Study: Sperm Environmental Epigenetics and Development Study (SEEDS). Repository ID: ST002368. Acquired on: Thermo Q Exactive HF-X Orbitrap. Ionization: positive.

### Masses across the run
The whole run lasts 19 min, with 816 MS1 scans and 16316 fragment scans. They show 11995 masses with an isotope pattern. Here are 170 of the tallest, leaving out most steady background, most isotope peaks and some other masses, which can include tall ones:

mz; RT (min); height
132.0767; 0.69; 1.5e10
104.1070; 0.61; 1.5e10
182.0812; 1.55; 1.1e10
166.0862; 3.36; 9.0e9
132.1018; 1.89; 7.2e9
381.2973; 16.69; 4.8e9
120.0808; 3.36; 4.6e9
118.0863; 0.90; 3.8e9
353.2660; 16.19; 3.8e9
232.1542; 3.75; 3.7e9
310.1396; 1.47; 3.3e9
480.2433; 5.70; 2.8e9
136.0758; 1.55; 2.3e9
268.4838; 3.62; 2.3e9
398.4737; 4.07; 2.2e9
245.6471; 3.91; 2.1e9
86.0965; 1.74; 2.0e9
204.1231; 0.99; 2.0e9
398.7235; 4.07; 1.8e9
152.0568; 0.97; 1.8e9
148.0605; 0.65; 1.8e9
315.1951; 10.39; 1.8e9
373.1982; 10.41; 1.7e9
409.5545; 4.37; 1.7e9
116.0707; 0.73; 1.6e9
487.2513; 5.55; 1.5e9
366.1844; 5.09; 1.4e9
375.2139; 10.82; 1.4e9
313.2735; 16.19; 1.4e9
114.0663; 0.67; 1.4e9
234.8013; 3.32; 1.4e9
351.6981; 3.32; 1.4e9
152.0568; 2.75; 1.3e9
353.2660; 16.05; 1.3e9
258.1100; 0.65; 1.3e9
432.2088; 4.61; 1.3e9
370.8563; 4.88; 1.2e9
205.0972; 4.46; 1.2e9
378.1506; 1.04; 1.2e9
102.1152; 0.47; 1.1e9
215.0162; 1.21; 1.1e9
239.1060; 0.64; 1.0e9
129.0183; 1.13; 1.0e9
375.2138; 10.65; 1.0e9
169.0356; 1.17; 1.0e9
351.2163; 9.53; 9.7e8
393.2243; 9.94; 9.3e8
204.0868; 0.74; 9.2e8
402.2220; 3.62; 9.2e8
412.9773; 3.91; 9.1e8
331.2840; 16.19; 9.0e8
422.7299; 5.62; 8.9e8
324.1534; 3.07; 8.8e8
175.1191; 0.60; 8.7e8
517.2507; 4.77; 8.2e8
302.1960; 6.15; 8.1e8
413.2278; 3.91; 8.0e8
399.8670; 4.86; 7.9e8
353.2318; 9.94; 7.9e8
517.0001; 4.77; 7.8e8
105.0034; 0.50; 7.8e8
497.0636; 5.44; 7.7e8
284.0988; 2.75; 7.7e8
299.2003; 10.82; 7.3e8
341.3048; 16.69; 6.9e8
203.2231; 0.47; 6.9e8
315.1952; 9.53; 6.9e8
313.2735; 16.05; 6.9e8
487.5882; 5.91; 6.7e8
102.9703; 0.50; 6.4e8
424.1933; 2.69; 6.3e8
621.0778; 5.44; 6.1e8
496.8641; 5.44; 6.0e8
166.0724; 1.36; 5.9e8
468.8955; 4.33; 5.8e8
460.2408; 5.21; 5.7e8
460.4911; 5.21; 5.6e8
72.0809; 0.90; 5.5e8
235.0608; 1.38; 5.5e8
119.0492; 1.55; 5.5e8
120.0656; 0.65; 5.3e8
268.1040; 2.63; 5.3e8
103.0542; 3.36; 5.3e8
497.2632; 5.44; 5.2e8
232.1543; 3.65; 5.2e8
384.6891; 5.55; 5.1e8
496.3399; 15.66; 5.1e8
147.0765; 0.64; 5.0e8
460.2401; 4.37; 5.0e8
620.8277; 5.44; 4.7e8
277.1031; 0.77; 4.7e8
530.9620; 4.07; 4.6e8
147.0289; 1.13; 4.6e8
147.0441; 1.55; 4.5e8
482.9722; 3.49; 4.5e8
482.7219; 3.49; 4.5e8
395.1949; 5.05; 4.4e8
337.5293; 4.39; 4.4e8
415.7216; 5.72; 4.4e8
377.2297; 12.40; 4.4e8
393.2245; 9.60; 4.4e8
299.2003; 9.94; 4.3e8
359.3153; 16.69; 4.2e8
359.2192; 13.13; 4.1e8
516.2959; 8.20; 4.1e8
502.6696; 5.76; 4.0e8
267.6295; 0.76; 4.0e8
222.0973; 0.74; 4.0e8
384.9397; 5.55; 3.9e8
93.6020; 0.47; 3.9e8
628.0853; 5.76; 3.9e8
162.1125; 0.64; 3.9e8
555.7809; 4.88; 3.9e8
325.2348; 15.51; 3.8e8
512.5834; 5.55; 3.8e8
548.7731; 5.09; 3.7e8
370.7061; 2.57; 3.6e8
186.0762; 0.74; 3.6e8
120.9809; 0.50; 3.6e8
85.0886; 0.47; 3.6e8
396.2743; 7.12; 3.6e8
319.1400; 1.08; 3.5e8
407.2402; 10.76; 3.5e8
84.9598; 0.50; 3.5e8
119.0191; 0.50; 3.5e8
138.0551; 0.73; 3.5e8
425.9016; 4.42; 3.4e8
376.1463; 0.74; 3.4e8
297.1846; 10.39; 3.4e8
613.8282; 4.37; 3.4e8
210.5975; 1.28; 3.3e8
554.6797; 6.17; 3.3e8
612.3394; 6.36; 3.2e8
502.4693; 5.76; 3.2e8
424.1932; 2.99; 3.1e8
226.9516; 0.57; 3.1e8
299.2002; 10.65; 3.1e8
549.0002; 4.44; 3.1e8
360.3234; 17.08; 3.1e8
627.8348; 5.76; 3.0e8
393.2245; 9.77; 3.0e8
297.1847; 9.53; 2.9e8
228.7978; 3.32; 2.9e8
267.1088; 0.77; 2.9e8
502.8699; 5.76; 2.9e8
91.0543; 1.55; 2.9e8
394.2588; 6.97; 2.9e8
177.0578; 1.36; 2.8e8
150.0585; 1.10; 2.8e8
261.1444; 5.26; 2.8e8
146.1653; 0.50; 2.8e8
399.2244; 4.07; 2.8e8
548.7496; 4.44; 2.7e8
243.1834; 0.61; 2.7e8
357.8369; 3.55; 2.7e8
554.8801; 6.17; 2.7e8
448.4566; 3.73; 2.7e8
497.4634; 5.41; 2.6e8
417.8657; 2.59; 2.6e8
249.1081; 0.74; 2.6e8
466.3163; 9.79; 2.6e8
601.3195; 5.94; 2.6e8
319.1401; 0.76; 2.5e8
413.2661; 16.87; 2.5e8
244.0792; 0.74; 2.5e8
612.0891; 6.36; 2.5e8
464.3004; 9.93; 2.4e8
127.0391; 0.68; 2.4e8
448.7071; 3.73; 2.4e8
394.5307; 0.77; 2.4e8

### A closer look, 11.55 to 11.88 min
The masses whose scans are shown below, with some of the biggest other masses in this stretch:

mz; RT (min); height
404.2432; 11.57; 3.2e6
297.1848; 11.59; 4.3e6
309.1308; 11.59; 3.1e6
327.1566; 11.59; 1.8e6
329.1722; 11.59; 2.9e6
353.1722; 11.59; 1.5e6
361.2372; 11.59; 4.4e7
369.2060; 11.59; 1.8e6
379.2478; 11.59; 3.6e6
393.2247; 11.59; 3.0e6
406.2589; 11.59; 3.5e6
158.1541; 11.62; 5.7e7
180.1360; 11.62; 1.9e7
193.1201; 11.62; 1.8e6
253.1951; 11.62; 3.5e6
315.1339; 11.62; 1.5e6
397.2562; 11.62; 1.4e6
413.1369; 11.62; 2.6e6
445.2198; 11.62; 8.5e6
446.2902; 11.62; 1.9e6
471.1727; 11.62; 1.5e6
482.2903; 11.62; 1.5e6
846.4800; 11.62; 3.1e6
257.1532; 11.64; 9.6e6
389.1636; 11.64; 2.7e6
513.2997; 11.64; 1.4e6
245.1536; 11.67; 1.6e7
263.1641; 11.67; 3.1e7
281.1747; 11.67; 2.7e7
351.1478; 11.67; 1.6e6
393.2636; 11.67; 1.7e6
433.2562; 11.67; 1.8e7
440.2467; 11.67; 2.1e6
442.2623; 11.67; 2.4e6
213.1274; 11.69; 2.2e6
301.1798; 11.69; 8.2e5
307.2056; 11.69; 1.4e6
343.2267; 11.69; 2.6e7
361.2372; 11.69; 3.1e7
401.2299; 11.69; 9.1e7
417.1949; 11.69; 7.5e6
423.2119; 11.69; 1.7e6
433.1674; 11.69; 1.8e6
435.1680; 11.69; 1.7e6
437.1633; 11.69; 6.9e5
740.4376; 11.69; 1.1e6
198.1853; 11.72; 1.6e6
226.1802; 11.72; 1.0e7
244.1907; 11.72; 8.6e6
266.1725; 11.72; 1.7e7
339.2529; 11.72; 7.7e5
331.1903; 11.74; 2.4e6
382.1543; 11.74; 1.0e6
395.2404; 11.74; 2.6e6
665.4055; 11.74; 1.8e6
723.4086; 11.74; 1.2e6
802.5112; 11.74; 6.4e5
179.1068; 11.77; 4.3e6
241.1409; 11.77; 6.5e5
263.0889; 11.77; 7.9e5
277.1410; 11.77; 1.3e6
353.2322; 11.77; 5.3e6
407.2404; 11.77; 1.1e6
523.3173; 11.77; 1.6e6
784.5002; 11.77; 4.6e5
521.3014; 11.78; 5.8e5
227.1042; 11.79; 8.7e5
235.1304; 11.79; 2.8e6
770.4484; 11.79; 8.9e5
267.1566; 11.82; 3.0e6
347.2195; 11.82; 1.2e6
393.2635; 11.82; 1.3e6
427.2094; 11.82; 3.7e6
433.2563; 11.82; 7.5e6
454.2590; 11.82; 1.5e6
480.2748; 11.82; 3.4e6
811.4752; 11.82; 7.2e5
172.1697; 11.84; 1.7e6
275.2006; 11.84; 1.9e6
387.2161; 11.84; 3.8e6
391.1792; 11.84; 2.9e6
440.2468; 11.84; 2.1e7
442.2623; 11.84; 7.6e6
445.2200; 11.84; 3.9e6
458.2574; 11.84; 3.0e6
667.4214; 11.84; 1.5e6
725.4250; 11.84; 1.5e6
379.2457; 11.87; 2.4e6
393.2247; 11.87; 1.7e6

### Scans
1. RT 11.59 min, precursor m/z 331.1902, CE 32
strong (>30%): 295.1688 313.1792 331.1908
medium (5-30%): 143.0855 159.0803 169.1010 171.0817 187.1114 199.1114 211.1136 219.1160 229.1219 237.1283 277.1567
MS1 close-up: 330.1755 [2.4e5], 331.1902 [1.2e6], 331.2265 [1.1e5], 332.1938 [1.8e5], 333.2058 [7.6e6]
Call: Composition C20H27O4+; not identified further.
Peak formulas, by exact mass: 143.0855 C11H11+; 159.0803 C11H11O+; 169.1010 C13H13+; 187.1114 C13H15O+; 199.1114 C14H15O+; 219.1160 C17H15+; 229.1219 C15H17O2+; 237.1283 C17H17O+; 295.1688 C20H23O2+ (loss of 2 H2O); 313.1792 C20H25O3+ (loss of H2O); 331.1908 precursor

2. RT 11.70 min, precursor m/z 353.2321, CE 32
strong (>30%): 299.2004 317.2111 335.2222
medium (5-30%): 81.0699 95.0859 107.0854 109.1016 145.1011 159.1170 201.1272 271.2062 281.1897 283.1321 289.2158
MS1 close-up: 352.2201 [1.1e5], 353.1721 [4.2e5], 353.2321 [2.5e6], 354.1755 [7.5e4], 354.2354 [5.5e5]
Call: Composition C20H33O5+; not identified further.
Peak formulas, by exact mass: 81.0699 C6H9+; 95.0859 C7H11+; 107.0854 C8H11+; 109.1016 C8H13+; 145.1011 C11H13+; 159.1170 C12H15+; 271.2062 C19H27O+; 281.1897 C20H25O+; 289.2158 C19H29O2+ (loss of CH2O2 + H2O); 299.2004 C20H27O2+ (loss of 3 H2O); 317.2111 C20H29O3+ (loss of 2 H2O); 335.2222 C20H31O4+ (loss of H2O)

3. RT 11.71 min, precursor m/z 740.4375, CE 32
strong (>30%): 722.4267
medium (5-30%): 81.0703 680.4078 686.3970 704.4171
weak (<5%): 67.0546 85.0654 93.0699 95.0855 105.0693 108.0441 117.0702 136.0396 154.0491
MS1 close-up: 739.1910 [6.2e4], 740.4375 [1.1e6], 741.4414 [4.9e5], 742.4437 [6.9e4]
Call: Tentative composition C42H62NO10+.
Peak formulas, by exact mass: 81.0703 C6H9+; 95.0855 C7H11+; 154.0491 C7H8NO3+; 704.4171 C42H58NO8+ (loss of 2 H2O); 722.4267 C42H60NO9+ (loss of H2O)

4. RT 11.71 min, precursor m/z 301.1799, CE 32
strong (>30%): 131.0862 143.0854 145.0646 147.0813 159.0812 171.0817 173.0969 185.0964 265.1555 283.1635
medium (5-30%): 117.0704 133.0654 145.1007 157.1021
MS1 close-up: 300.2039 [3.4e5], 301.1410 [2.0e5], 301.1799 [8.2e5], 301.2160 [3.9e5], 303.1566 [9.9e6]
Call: Tentative composition C19H25O3+.
Peak formulas, by exact mass: 117.0704 C9H9+; 131.0862 C10H11+; 133.0654 C9H9O+; 143.0854 C11H11+; 145.0646 C10H9O+; 145.1007 C11H13+; 147.0813 C10H11O+; 157.1021 C12H13+; 159.0812 C11H11O+; 173.0969 C12H13O+; 185.0964 C13H13O+

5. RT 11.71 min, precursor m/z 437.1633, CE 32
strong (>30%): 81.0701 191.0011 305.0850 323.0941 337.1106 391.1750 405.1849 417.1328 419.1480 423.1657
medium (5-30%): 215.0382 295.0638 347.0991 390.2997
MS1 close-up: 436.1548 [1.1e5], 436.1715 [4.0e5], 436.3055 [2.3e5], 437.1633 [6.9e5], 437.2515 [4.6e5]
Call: Small ions: 81.0701 C6H9+.

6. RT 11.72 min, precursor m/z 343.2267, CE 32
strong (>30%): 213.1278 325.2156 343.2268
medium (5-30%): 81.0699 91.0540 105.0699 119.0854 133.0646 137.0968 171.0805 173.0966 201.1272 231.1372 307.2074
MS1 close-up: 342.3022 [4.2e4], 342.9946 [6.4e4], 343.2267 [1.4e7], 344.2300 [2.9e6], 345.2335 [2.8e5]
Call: Level 3: related to the [M+H]+ ion of a known compound, CCCCC=CC=CC1=C(C=CCCCCC(=O)O)CCC1=O, with +C2H2 (+26.0157 Da). Likely C22H30O3, observed as [M+H]+. The formula is firmer than the structure.
Peak formulas, by exact mass: 81.0699 C6H9+; 91.0540 C7H7+; 105.0699 C8H9+; 119.0854 C9H11+; 133.0646 C9H9O+; 171.0805 C12H11O+; 173.0966 C12H13O+; 201.1272 C14H17O+; 213.1278 C15H17O+; 325.2156 C22H29O2+ (loss of H2O); 343.2268 precursor

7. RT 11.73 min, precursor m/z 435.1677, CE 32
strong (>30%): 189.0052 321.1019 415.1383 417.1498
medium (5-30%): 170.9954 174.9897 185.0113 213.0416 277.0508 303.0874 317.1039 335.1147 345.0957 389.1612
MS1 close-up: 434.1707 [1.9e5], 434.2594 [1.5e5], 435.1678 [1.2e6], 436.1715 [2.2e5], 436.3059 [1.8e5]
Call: No annotation.

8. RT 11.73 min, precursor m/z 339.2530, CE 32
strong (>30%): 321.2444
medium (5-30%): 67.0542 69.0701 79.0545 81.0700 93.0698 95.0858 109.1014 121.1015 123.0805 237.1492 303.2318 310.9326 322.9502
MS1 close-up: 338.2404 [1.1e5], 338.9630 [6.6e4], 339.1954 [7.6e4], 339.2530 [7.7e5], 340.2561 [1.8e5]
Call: Ion C20H35O4+, likely [M+H]+ of C20H34O4; structure open.
Peak formulas, by exact mass: 67.0542 C5H7+; 69.0701 C5H9+; 79.0545 C6H7+; 81.0700 C6H9+; 93.0698 C7H9+; 95.0858 C7H11+; 109.1014 C8H13+; 121.1015 C9H13+; 123.0805 C8H11O+; 237.1492 C14H21O3+; 303.2318 C20H31O2+ (loss of 2 H2O)

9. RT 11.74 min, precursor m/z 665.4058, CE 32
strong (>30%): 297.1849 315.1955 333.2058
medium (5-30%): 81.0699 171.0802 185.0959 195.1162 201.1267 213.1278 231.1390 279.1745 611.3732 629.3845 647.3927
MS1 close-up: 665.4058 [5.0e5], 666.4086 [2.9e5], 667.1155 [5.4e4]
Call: Tentative composition C40H57O8+.
Peak formulas, by exact mass: 81.0699 C6H9+; 171.0802 C12H11O+; 185.0959 C13H13O+; 195.1162 C15H15+; 201.1267 C14H17O+; 213.1278 C15H17O+; 231.1390 C15H19O2+; 279.1745 C20H23O+; 297.1849 C20H25O2+; 315.1955 C20H27O3+; 333.2058 C20H29O4+; 611.3732 C40H51O5+ (loss of 3 H2O); 629.3845 C40H53O6+ (loss of 2 H2O); 647.3927 C40H55O7+ (loss of H2O)

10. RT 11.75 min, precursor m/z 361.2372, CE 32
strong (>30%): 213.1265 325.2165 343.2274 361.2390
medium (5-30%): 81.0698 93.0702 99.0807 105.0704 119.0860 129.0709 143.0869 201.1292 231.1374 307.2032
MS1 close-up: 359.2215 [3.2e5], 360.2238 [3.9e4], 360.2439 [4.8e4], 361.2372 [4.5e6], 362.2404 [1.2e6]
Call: Composition C22H33O4+; not identified further.
Peak formulas, by exact mass: 81.0698 C6H9+; 93.0702 C7H9+; 99.0807 C6H11O+; 105.0704 C8H9+; 119.0860 C9H11+; 129.0709 C10H9+; 231.1374 C15H19O2+; 325.2165 C22H29O2+ (loss of 2 H2O); 343.2274 C22H31O3+ (loss of H2O); 361.2390 precursor

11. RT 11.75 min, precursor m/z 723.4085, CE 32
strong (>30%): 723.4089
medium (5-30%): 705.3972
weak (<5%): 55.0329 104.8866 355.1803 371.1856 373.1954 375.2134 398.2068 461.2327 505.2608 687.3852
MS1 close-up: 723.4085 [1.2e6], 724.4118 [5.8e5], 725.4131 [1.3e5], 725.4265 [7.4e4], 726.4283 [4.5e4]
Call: Tentative composition C40H60NaO10+.
Peak formulas, by exact mass: 371.1856 C22H27O5+; 373.1954 C29H25+; 375.2134 C20H32NaO5+; 705.3972 C40H58NaO9+ (loss of H2O); 723.4089 precursor

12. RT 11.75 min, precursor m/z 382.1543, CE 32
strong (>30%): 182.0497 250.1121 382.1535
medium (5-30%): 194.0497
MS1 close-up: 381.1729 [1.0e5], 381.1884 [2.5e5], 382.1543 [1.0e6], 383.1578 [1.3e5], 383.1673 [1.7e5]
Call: Likely CSc1nc(NCC=C(C)C)c2ncn(C3OC(CO)C(O)C3O)c2n1 (C16H23N5O4S, [M+H]+). Class: Purine nucleosides.
Peak formulas, by exact mass: 182.0497 C6H8N5S+; 194.0497 C7H8N5S+; 250.1121 C11H16N5S+ (piece *n1cnc2c(NCC=C(C)C)nc(SC)nc21); 382.1535 precursor
Ranked candidates for C16H23N5O4S [M+H]+: 0.78 CSc1nc(NCC=C(C)C)c2ncn(C3OC(CO)C(O)C3O)c2n1; 0.22 something else

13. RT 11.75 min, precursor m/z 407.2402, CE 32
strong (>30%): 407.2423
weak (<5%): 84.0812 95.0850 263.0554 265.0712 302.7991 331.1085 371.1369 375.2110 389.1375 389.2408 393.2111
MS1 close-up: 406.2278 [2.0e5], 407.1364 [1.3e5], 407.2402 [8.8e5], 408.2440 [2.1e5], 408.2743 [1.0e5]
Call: Small ions: 95.0850 C7H11+, 84.0812 C5H10N+.

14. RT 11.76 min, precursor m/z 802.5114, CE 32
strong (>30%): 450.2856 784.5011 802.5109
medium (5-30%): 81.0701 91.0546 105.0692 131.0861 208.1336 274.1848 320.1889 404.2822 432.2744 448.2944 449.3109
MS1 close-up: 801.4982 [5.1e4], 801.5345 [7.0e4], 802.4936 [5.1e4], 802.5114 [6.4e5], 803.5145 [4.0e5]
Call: Neutral losses: H2O to 784.5011. Small ions: 131.0861 C10H11+, 91.0546 C7H7+, 81.0701 C6H9+.

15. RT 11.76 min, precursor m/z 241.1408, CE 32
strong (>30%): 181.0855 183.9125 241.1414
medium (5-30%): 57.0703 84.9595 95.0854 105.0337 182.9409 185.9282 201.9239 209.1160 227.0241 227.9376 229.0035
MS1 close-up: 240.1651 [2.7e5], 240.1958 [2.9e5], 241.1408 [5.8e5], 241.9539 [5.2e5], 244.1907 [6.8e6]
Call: Small ions: 57.0703 C4H9+. The spectrum may be mixed.

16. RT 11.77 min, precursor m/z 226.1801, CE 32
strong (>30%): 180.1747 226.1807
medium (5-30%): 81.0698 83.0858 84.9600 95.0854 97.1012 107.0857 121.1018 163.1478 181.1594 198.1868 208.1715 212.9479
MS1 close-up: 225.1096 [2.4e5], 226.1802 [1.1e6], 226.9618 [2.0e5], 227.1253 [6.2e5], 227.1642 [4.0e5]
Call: Composition C13H24NO2+; not identified further.
Peak formulas, by exact mass: 81.0698 C6H9+; 83.0858 C6H11+; 95.0854 C7H11+; 97.1012 C7H13+; 107.0857 C8H11+; 121.1018 C9H13+; 163.1478 C12H19+ (loss of CH5NO2); 180.1747 C12H22N+ (loss of CH2O2); 181.1594 C12H21O+ (loss of CH3NO); 226.1807 precursor

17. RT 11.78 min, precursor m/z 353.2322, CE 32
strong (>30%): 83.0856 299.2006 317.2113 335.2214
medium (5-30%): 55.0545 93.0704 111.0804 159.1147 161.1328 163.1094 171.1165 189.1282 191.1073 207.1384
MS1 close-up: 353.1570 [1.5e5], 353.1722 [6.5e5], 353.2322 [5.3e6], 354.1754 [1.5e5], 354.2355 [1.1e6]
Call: Composition C20H33O5+; not identified further.
Peak formulas, by exact mass: 55.0545 C4H7+; 83.0856 C6H11+; 93.0704 C7H9+; 111.0804 C7H11O+; 161.1328 C12H17+; 171.1165 C13H15+; 189.1282 C13H17O+; 191.1073 C12H15O2+; 207.1384 C13H19O2+; 299.2006 C20H27O2+ (loss of 3 H2O); 317.2113 C20H29O3+ (loss of 2 H2O); 335.2214 C20H31O4+ (loss of H2O)

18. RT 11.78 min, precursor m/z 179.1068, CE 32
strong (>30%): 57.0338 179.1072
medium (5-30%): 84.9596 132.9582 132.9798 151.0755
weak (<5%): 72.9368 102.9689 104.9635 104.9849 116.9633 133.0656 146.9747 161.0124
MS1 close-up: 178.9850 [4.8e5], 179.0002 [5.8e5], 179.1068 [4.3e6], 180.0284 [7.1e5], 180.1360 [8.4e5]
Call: Ion C11H15O2+, likely [M+H]+ of C11H14O2; structure open.
Peak formulas, by exact mass: 57.0338 C3H5O+; 133.0656 C9H9O+ (loss of C2H6O); 151.0755 C9H11O2+ (loss of C2H4); 179.1072 precursor
Ranked candidates for C11H14O2 [M+H]+: 0.19 1-(4-ethoxyphenyl)propan-1-one, CCOc1ccc(C(=O)CC)cc1; 0.81 something else

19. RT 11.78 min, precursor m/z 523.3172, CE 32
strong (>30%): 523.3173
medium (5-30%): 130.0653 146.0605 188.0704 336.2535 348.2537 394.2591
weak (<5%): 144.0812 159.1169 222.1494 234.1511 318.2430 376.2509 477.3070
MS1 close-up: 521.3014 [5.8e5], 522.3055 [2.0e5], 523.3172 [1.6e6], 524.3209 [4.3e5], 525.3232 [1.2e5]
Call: Tentative composition C31H43N2O5+.
Peak formulas, by exact mass: 130.0653 C9H8N+; 144.0812 C10H10N+; 146.0605 C9H8NO+; 159.1169 C12H15+; 188.0704 C11H10NO2+; 222.1494 C13H20NO2+; 318.2430 C20H32NO2+; 336.2535 C20H34NO3+; 348.2537 C21H34NO3+; 376.2509 C25H32N2O+•; 394.2591 C22H36NO5+; 523.3173 precursor

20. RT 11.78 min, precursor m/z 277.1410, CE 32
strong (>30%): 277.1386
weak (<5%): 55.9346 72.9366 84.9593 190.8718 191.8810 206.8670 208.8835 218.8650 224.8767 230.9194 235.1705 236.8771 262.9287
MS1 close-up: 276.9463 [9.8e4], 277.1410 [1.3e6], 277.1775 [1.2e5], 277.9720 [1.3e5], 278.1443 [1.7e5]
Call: Likely inorganic or metal-containing ion.

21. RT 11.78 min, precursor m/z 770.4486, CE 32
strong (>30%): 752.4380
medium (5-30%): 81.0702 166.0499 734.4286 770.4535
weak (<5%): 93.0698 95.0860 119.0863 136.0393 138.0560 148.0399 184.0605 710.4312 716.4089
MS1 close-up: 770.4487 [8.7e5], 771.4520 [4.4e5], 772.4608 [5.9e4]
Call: Tentative composition C44H60N5O7+.
Peak formulas, by exact mass: 81.0702 C6H9+; 95.0860 C7H11+; 166.0499 C8H8NO3+; 184.0605 C8H10NO4+; 734.4286 C44H56N5O5+ (loss of 2 H2O); 752.4380 C44H58N5O6+ (loss of H2O); 770.4535 precursor

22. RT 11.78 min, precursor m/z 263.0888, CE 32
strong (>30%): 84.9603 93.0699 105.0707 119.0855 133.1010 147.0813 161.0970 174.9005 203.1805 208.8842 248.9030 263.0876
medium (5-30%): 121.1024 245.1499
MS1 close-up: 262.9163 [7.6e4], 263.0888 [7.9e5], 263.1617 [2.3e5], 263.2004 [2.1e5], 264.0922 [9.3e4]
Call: Small ions: 133.1010 C10H13+, 119.0855 C9H11+, 93.0699 C7H9+.

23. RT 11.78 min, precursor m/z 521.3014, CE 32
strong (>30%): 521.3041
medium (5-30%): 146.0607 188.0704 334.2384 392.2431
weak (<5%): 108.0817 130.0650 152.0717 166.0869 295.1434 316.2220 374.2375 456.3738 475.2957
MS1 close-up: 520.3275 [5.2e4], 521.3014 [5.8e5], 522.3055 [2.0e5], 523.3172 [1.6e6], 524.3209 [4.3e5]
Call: Tentative composition C31H41N2O5+. Another ion of the same compound would help confirm this.
Peak formulas, by exact mass: 108.0817 C7H10N+; 130.0650 C9H8N+; 146.0607 C9H8NO+; 152.0717 C8H10NO2+; 166.0869 C9H12NO2+; 188.0704 C11H10NO2+; 295.1434 C18H19N2O2+; 334.2384 C20H32NO3+; 392.2431 C22H34NO5+; 475.2957 C30H39N2O3+ (loss of CH2O2); 521.3041 precursor

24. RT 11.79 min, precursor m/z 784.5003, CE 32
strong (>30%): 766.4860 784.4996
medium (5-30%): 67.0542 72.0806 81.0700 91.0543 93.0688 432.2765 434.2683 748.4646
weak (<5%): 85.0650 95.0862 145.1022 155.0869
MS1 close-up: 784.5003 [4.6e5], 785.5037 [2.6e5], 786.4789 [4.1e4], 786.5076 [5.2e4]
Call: Tentative composition C45H70NO10+.

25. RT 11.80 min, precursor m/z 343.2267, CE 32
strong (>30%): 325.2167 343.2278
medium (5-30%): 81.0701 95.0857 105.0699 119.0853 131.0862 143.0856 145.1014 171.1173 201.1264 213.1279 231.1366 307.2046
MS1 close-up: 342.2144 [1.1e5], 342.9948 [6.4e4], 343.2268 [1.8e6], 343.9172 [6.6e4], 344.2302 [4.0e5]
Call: Comes out with scan 10, which has this ion among its fragments, so it may be a piece formed before the scan. Without that clue: Composition C22H31O3+; not identified further.
Peak formulas, by exact mass: 81.0701 C6H9+; 95.0857 C7H11+; 105.0699 C8H9+; 119.0853 C9H11+; 131.0862 C10H11+; 143.0856 C11H11+; 145.1014 C11H13+; 171.1173 C13H15+; 213.1279 C15H17O+; 325.2167 C22H29O2+ (loss of H2O); 343.2278 precursor

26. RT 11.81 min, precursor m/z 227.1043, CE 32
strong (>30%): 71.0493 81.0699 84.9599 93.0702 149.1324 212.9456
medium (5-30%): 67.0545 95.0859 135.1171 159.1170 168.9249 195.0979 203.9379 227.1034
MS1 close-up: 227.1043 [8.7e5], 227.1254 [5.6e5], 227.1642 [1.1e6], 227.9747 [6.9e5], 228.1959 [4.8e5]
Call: Small ions: 159.1170 C12H15+, 135.1171 C10H15+, 95.0859 C7H11+, 93.0702 C7H9+, 81.0699 C6H9+, 71.0493 C4H7O+, 67.0545 C5H7+. The spectrum may be mixed.

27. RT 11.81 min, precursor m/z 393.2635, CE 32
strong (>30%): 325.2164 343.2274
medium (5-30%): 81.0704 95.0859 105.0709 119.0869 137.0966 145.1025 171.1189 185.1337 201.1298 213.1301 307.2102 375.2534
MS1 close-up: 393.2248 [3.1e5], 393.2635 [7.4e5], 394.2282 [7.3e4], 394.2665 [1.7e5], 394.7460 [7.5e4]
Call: Tentative composition C23H37O5+. This scan alone may not settle the call.
Peak formulas, by exact mass: 81.0704 C6H9+; 95.0859 C7H11+; 105.0709 C8H9+; 137.0966 C9H13O+; 325.2164 C22H29O2+; 343.2274 C22H31O3+; 375.2534 C23H35O4+ (loss of H2O)

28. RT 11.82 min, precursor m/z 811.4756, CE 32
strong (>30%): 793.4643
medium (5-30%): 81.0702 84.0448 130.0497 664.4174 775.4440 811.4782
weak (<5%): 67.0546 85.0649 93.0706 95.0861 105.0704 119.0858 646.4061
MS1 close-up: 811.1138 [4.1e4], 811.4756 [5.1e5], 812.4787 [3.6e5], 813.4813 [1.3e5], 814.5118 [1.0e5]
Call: Neutral losses: H2O to 793.4643. Small ions: 130.0497 C5H8NO3+, 84.0448 C4H6NO+, 81.0702 C6H9+.

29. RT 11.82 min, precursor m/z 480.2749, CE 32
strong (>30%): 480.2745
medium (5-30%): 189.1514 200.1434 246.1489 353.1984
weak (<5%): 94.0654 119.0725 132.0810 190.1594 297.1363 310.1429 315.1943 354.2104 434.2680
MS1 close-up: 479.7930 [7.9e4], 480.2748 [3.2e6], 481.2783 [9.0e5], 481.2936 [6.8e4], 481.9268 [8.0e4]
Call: Ion C29H38NO5+, likely [M+H]+ of C29H37NO5; structure open.
Peak formulas, by exact mass: 94.0654 C6H8N+; 119.0725 C8H9N+•; 132.0810 C9H10N+; 189.1514 C13H19N+•; 190.1594 C13H20N+; 200.1434 C14H18N+; 246.1489 C15H20NO2+; 297.1363 C18H19NO3+•; 310.1429 C19H20NO3+; 353.1984 C22H27NO3+•; 434.2680 C28H36NO3+ (loss of CH2O2); 480.2745 precursor

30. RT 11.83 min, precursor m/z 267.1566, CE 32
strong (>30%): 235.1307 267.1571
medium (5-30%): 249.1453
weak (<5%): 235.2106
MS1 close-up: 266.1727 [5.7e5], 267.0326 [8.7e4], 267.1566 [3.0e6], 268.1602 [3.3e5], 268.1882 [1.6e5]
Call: Ion C13H24NaO4+, likely [M+Na]+ of C13H24O4; structure open. This scan alone may not settle the call.
Peak formulas, by exact mass: 235.1307 C12H20NaO3+ (loss of CH4O); 267.1571 precursor
Ranked candidates for C13H24O4 [M+Na]+: 0.12 Brassylic acid, O=C(O)CCCCCCCCCCCC(=O)O; 0.88 something else

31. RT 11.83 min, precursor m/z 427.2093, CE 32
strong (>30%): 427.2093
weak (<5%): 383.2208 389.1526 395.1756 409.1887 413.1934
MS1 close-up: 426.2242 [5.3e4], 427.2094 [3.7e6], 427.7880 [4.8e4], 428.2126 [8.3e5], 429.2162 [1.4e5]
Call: Composition C23H32NaO6+; not identified further.
Peak formulas, by exact mass: 383.2208 C22H32NaO4+ (loss of CO2); 413.1934 C22H30NaO6+ (loss of CH2); 427.2093 precursor
Ranked candidates for C23H32O6 [M+Na]+: 0.28 16-Acetoxy-7alpha-methoxyroyleanone, COC1CC2C(C)(C)CCCC2(C)C2=C1C(O)=C(C(C)COC(C)=O)C(=O)C2=O; 0.72 something else

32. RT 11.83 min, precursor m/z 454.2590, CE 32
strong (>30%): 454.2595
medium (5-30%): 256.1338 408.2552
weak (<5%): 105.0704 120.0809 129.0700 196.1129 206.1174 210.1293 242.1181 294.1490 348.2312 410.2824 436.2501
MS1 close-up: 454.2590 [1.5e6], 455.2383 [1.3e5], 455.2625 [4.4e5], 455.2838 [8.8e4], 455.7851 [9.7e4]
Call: Composition C27H36NO5+; not identified further.
Peak formulas, by exact mass: 105.0704 C8H9+; 120.0809 C8H10N+; 129.0700 C10H9+; 196.1129 C14H14N+; 206.1174 C12H16NO2+; 242.1181 C15H16NO2+; 256.1338 C16H18NO2+; 294.1490 C19H20NO2+; 348.2312 C24H30NO+; 408.2552 C26H34NO3+ (loss of CH2O2); 436.2501 C27H34NO4+ (loss of H2O); 454.2595 precursor

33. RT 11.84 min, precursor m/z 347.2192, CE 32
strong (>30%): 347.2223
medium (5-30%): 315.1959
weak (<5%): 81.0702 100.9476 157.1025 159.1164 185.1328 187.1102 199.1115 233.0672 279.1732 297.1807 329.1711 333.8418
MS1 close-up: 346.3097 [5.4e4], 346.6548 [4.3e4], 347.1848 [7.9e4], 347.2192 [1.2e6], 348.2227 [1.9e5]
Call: Small ions: 81.0702 C6H9+.

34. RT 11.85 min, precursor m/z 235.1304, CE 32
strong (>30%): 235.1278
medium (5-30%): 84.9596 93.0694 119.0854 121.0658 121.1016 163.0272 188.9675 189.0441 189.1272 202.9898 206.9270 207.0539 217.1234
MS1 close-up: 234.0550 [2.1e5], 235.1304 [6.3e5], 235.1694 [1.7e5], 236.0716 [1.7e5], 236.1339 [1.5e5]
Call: Elutes with scan 30, whose fragments include this mass, so it may be a piece formed before the scan. Without that clue: Small ions: 121.1016 C9H13+, 93.0694 C7H9+.

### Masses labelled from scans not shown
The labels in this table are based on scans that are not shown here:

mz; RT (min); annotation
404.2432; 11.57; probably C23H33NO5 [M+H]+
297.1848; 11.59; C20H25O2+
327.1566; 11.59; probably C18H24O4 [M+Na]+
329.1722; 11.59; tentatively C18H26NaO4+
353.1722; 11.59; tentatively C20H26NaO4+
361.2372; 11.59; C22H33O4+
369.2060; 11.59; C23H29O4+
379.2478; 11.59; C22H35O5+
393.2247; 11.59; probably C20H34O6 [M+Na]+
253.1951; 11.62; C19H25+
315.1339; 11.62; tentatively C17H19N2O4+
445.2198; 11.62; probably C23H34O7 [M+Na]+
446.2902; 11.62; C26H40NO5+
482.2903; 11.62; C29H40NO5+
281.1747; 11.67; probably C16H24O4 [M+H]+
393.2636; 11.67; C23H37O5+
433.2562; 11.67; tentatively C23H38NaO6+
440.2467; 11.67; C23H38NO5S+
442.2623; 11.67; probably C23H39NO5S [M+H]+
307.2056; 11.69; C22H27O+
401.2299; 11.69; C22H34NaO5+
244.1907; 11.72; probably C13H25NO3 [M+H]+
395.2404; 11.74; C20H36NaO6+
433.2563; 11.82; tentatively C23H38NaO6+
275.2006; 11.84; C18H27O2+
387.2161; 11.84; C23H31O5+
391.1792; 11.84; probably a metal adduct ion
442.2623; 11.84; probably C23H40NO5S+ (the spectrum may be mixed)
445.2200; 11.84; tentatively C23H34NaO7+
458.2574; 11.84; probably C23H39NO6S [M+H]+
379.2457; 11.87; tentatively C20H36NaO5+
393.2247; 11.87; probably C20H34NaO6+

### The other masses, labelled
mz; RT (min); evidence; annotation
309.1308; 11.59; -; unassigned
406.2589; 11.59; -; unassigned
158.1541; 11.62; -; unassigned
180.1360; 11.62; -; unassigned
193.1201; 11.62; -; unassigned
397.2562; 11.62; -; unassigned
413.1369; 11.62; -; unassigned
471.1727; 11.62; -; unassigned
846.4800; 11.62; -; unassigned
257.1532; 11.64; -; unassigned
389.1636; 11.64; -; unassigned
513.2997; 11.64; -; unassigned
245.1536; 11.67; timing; probably [M+H-2H2O]+ of the molecule that gives 281.1747 (C16H24O4)
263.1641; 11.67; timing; probably [M+H-H2O]+ of the molecule that gives 281.1747 (C16H24O4)
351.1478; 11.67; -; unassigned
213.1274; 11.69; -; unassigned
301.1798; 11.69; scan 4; tentatively C19H25O3+
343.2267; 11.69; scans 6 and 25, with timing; C22H31O3+, probably an in-source fragment of the molecule that gives 361.2372 (C22H33O4+)
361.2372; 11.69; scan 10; C22H33O4+
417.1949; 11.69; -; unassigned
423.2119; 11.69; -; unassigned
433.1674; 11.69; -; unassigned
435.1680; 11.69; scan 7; unassigned
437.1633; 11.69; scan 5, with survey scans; probably an isotope peak of 435.1680
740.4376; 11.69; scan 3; tentatively C42H62NO10+
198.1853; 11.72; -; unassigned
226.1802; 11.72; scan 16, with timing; probably [M+H-H2O]+ of the molecule that gives 244.1907 (C13H25NO3)
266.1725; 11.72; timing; probably [M+Na]+ of the molecule that gives 244.1907 (C13H25NO3)
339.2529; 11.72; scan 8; probably C20H34O4 [M+H]+
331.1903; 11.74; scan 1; C20H27O4+
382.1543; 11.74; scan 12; likely CSc1nc(NCC=C(C)C)c2ncn(C3OC(CO)C(O)C3O)c2n1, C16H23N5O4S [M+H]+
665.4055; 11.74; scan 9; tentatively C40H57O8+
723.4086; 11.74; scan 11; tentatively C40H60NaO10+
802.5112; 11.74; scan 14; unassigned
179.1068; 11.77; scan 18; probably C11H14O2 [M+H]+
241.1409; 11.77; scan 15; unassigned
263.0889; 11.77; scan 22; unassigned
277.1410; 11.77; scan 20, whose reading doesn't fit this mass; unassigned
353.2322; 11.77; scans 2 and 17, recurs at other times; C20H33O5+ (perhaps background, or a peak's tail)
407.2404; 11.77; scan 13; unassigned
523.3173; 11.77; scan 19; tentatively C31H43N2O5+
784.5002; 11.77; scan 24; tentatively C45H70NO10+
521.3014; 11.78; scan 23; tentatively C31H41N2O5+
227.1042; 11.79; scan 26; unassigned
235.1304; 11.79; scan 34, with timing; probably an in-source fragment of the molecule that gives 267.1566 (C13H24O4)
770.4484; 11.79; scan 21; tentatively C44H60N5O7+
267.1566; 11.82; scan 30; probably C13H24O4 [M+Na]+
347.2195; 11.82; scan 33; unassigned
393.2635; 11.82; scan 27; tentatively C23H37O5+
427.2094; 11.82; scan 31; C23H32NaO6+
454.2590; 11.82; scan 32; C27H36NO5+
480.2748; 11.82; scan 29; probably C29H37NO5 [M+H]+
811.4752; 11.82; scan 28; unassigned
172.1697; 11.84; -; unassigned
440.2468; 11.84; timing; probably [M+H-H2O]+ of the molecule that gives 458.2574 (C23H39NO6S)
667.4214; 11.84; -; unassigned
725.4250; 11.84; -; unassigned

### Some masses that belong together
- At 11.67 min, 3 masses probably come from one molecule, C16H24O4: 281.1747 [M+H]+, 263.1641 [M+H-H2O]+ and 245.1536 [M+H-2H2O]+.
- At 11.72 min, 3 masses probably come from one molecule, C13H25NO3: 244.1907 [M+H]+, 266.1725 [M+Na]+ and 226.1802 [M+H-H2O]+.
- At 11.82 min, 2 masses probably come from one molecule, C13H24O4: 267.1566 [M+Na]+ and 235.1304 fragment.
- At 11.84 min, 2 masses probably come from one molecule, C23H39NO6S: 458.2574 [M+H]+ and 440.2468 [M+H-H2O]+.